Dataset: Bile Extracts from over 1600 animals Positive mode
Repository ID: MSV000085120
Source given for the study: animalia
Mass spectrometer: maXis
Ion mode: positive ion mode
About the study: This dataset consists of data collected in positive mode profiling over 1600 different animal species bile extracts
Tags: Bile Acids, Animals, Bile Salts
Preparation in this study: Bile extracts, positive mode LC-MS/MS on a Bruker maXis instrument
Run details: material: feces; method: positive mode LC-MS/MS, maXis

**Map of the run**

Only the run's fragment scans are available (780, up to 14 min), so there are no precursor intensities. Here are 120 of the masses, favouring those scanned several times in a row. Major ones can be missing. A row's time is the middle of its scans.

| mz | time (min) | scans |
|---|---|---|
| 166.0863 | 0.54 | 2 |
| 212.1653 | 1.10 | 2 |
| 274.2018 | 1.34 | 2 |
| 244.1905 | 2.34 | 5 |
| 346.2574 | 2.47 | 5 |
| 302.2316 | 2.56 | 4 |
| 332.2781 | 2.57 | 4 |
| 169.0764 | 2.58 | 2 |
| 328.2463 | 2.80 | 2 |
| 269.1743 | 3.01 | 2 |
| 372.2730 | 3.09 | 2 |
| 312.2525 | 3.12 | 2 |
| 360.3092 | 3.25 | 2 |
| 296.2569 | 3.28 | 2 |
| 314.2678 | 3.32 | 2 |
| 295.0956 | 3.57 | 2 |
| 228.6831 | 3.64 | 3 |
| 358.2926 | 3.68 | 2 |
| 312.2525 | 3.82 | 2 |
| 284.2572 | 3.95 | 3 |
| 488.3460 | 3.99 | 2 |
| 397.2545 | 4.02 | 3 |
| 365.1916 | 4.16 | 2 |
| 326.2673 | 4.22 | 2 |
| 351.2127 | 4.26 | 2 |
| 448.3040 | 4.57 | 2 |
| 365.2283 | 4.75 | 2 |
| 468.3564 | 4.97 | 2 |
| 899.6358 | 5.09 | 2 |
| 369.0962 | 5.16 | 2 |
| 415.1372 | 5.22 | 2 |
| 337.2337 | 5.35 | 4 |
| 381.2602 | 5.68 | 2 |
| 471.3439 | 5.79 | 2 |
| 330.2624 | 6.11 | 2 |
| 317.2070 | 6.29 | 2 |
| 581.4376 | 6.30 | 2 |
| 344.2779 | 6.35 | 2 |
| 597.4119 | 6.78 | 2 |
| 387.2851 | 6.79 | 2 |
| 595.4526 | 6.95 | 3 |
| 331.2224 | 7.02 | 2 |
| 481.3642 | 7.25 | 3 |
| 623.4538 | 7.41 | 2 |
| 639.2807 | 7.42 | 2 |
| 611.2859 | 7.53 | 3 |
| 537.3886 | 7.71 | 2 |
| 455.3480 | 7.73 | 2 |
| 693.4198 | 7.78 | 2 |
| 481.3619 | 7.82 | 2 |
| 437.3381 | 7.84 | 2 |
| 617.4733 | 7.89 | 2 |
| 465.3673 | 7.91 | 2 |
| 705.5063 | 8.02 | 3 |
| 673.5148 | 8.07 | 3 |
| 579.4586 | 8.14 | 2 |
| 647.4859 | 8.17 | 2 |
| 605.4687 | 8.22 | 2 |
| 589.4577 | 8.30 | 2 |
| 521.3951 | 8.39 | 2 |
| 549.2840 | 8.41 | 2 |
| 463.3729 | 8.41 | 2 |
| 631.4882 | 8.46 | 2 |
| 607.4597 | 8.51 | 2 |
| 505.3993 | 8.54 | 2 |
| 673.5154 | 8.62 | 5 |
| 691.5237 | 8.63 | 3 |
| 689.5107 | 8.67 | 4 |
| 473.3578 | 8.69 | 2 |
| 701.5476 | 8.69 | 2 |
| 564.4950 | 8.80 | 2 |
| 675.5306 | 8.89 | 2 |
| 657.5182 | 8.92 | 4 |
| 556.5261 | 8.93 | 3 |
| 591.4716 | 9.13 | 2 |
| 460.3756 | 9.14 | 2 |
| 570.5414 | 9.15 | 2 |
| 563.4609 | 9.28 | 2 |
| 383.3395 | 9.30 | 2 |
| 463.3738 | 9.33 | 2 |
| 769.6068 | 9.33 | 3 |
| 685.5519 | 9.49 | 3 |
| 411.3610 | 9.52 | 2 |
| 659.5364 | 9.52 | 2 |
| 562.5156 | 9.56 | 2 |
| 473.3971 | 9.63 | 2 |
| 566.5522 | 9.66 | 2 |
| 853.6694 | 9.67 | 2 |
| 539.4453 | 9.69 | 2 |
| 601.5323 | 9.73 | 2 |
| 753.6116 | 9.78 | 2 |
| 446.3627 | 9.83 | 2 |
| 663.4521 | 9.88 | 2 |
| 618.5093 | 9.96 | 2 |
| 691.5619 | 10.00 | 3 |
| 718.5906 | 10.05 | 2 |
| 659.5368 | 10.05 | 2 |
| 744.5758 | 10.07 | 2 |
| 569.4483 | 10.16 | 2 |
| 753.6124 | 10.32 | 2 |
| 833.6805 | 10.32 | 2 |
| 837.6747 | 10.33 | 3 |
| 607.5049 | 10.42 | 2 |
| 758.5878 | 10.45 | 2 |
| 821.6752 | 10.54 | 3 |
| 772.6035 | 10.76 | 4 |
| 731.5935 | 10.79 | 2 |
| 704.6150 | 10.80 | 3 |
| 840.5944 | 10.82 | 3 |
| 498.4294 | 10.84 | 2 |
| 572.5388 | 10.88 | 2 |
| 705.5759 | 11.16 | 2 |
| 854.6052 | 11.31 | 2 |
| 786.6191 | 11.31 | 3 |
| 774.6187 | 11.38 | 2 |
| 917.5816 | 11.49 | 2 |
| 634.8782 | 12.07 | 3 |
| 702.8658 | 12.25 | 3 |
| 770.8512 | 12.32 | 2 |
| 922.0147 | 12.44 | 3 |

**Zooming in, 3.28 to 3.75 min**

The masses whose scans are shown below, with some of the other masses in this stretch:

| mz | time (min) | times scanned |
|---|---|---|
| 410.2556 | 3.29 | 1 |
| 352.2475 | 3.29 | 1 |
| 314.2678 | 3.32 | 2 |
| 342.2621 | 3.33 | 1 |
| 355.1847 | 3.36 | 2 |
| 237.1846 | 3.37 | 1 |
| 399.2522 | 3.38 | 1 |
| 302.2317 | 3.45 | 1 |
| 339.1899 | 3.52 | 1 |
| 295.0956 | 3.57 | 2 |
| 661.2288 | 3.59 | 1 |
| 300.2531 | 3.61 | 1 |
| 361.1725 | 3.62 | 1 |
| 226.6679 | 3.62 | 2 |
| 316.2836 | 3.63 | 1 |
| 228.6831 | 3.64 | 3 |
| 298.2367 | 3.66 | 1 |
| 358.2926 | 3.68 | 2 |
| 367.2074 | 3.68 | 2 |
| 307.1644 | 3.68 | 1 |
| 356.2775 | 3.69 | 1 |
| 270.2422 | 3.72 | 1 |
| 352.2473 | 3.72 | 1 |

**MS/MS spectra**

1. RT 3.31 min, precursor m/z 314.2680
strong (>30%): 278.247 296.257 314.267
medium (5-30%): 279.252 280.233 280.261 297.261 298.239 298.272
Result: Likely formula C18H35NO3 ([M+H]+, ion C18H36NO3+). Confidence 0.88.
Peak formulas, by exact mass:
m/z 314.267 C18H36NO3+ precursor
m/z 298.239 C17H32NO3+
m/z 296.257 C18H34NO2+
m/z 278.247 C18H32NO+

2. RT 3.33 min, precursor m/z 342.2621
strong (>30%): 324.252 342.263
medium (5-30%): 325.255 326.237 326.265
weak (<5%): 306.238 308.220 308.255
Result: The ion is C19H36NO4+. Confidence 0.98.
Peak formulas, by exact mass:
m/z 342.263 C19H36NO4+ precursor
m/z 324.252 C19H34NO3+
m/z 308.220 C18H30NO3+

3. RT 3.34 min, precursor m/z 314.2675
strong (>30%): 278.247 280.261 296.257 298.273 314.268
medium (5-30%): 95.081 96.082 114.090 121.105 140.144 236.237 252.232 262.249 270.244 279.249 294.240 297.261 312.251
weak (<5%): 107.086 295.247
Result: Likely formula C18H35NO3 ([M+H]+, ion C18H36NO3+). Confidence 0.82.
Structure candidates for C18H35NO3 [M+H]+, most likely first:
Prosopinine, CCC(=O)CCCCCCCCCC1CCC(O)C(CO)N1 0.09
CC1NC(CCCCCCCCCCCC(=O)O)CCC1O 0.05
none of these 0.86
Peak formulas, by exact mass:
m/z 314.268 C18H36NO3+ precursor
m/z 296.257 C18H34NO2+
m/z 278.247 C18H32NO+
m/z 270.244 C16H32NO2+
m/z 252.232 C16H30NO+
m/z 236.237 C16H30N+
m/z 140.144 C9H18N+
m/z 114.090 C6H12NO+
m/z 107.086 C8H11+
m/z 96.082 C6H10N+

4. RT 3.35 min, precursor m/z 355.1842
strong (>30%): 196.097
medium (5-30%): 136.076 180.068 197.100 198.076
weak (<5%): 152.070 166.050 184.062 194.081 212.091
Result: Candidate ion formulas, none certain: C17H27N2O6+ 0.13.

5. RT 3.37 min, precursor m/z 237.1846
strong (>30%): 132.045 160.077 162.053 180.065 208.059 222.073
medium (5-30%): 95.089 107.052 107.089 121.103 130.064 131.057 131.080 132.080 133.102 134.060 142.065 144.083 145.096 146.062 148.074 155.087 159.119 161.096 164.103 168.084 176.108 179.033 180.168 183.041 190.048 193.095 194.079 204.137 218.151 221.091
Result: Fragments with one fitting formula: 133.102 C10H13+, 121.103 C9H13+.

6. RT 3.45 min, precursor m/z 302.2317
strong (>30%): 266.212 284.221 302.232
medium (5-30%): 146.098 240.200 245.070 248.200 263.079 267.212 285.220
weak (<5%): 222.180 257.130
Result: Ion formula probably C16H32NO4+. Confidence 0.79.
Peak formulas, by exact mass:
m/z 302.232 C16H32NO4+ precursor
m/z 284.221 C16H30NO3+
m/z 266.212 C16H28NO2+
m/z 248.200 C16H26NO+
m/z 146.098 C10H12N+

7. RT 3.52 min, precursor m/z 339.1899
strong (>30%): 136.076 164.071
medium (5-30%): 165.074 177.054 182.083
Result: Candidate ion formulas, none certain: C17H27N2O5+ 0.32.

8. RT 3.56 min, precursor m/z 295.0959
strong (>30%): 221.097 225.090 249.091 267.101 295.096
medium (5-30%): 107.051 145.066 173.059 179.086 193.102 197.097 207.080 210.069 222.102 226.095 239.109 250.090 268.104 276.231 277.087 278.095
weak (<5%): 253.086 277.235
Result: The ion is C18H15O4+. Confidence 1.00.
Peak formulas, by exact mass:
m/z 295.096 C18H15O4+ precursor
m/z 277.087 C18H13O3+
m/z 267.101 C17H15O3+
m/z 253.086 C16H13O3+
m/z 249.091 C17H13O2+
m/z 239.109 C16H15O2+
m/z 225.090 C15H13O2+
m/z 221.097 C16H13O+
m/z 207.080 C15H11O+
m/z 197.097 C14H13O+
m/z 193.102 C15H13+
m/z 179.086 C14H11+
m/z 173.059 C11H9O2+
m/z 145.066 C10H9O+
m/z 107.051 C7H7O+

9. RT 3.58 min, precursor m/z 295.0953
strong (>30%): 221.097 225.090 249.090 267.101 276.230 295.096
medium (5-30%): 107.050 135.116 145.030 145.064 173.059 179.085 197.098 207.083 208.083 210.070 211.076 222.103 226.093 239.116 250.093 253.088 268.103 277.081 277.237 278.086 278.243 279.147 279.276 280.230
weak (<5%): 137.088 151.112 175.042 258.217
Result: The ion is C18H15O4+. Confidence 1.00.
Peak formulas, by exact mass:
m/z 295.096 C18H15O4+ precursor
m/z 267.101 C17H15O3+
m/z 253.088 C16H13O3+
m/z 249.090 C17H13O2+
m/z 225.090 C15H13O2+
m/z 221.097 C16H13O+
m/z 211.076 C14H11O2+
m/z 197.098 C14H13O+
m/z 179.085 C14H11+
m/z 173.059 C11H9O2+
m/z 145.064 C10H9O+
m/z 107.050 C7H7O+

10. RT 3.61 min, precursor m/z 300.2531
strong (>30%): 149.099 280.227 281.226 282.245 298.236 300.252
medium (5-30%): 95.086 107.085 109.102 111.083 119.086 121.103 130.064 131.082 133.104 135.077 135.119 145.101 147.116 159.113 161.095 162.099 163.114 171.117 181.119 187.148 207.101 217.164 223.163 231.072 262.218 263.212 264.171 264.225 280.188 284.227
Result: Ion formula probably C17H34NO3+.

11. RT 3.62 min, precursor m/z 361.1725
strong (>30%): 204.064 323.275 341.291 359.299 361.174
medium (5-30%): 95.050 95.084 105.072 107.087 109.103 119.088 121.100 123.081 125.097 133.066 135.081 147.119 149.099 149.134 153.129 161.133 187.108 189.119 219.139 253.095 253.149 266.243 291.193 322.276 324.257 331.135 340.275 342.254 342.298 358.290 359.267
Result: Fragments with one fitting formula: 109.103 C8H13+, 107.087 C8H11+, 95.050 C6H7O+.

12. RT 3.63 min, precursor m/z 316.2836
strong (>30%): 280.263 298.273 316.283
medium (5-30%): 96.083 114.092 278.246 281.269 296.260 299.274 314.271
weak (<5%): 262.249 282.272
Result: Likely formula C18H37NO3 ([M+H]+, ion C18H38NO3+). Confidence 0.92.
Peak formulas, by exact mass:
m/z 316.283 C18H38NO3+ precursor
m/z 298.273 C18H36NO2+
m/z 280.263 C18H34NO+
m/z 114.092 C6H12NO+

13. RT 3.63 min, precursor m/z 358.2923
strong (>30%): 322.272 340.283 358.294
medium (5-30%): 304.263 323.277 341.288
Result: The ion is C20H40NO4+. Confidence 1.00.
Peak formulas, by exact mass:
m/z 358.294 C20H40NO4+ precursor
m/z 340.283 C20H38NO3+
m/z 322.272 C20H36NO2+
m/z 304.263 C20H34NO+

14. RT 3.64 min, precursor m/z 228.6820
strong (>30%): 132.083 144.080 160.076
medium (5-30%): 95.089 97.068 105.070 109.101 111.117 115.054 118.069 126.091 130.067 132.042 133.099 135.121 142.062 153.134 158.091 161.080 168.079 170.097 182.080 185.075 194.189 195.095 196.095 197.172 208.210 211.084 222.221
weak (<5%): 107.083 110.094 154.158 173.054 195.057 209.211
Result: No annotation.

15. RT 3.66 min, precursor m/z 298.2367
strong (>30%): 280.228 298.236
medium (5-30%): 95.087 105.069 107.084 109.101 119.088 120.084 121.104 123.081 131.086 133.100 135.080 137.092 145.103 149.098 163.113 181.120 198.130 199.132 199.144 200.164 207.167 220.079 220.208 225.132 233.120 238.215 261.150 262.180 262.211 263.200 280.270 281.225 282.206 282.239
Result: The ion is C17H32NO3+. Confidence 0.99.
Peak formulas, by exact mass:
m/z 298.236 C17H32NO3+ precursor
m/z 282.206 C16H28NO3+
m/z 280.228 C17H30NO2+
m/z 263.200 C17H27O2+
m/z 238.215 C15H28NO+
m/z 220.208 C15H26N+
m/z 200.164 C11H22NO2+
m/z 163.113 C11H15O+
m/z 145.103 C11H13+
m/z 135.080 C9H11O+
m/z 133.100 C10H13+
m/z 131.086 C10H11+
m/z 123.081 C8H11O+
m/z 109.101 C8H13+
m/z 107.084 C8H11+
m/z 105.069 C8H9+
m/z 95.087 C7H11+

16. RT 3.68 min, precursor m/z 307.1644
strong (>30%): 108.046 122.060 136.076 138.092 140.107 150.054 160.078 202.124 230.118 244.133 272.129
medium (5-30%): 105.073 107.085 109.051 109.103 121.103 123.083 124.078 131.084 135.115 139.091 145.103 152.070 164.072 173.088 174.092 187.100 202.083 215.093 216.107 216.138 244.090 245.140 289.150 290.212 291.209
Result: The ion is C16H23N2O4+. Confidence 0.96.
Peak formulas, by exact mass:
m/z 272.129 C16H18NO3+
m/z 244.133 C15H18NO2+
m/z 230.118 C14H16NO2+
m/z 216.138 C14H18NO+
m/z 202.124 C13H16NO+
m/z 174.092 C11H12NO+
m/z 164.072 C9H10NO2+
m/z 152.070 C8H10NO2+
m/z 150.054 C8H8NO2+
m/z 145.103 C11H13+
m/z 140.107 C8H14NO+
m/z 138.092 C8H12NO+
m/z 136.076 C8H10NO+
m/z 131.084 C10H11+
m/z 122.060 C7H8NO+
m/z 121.103 C9H13+
m/z 108.046 C6H6NO+
m/z 107.085 C8H11+

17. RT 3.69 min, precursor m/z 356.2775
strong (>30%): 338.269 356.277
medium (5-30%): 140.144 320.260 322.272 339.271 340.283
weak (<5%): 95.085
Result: Likely formula C20H37NO4 ([M+H]+, ion C20H38NO4+). Confidence 0.79.
Peak formulas, by exact mass:
m/z 356.277 C20H38NO4+ precursor
m/z 338.269 C20H36NO3+
m/z 320.260 C20H34NO2+
m/z 140.144 C9H18N+
m/z 95.085 C7H11+

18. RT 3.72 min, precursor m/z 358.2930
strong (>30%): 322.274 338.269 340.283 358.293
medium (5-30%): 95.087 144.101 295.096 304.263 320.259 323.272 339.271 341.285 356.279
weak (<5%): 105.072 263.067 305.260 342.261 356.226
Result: The ion is C20H40NO4+. Confidence 0.93.
Peak formulas, by exact mass:
m/z 358.293 C20H40NO4+ precursor
m/z 342.261 C19H36NO4+
m/z 340.283 C20H38NO3+
m/z 322.274 C20H36NO2+
m/z 304.263 C20H34NO+
m/z 144.101 C7H14NO2+
m/z 95.087 C7H11+

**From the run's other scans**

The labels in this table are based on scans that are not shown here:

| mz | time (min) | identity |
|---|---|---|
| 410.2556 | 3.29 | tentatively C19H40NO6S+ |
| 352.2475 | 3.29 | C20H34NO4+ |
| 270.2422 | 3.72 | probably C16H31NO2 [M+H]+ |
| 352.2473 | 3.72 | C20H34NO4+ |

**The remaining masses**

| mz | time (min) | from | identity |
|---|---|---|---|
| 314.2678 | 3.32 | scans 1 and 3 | probably C18H35NO3 [M+H]+ |
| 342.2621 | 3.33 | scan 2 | C19H36NO4+ |
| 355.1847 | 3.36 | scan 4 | no label |
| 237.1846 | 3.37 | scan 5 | no label |
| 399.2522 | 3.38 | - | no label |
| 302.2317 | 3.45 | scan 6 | tentatively C16H32NO4+ |
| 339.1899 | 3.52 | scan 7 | no label |
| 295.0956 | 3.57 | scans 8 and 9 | C18H15O4+ |
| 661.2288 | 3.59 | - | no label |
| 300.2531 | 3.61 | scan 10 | tentatively C17H34NO3+ |
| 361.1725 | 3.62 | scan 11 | no label |
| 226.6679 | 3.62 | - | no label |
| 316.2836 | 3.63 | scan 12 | probably C18H37NO3 [M+H]+ |
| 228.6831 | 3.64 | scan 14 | no label |
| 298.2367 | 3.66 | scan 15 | C17H32NO3+ |
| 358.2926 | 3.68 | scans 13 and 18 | C20H40NO4+ |
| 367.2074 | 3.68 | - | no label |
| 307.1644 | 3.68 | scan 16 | C16H23N2O4+ |
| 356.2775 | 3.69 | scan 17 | probably C20H37NO4 [M+H]+ |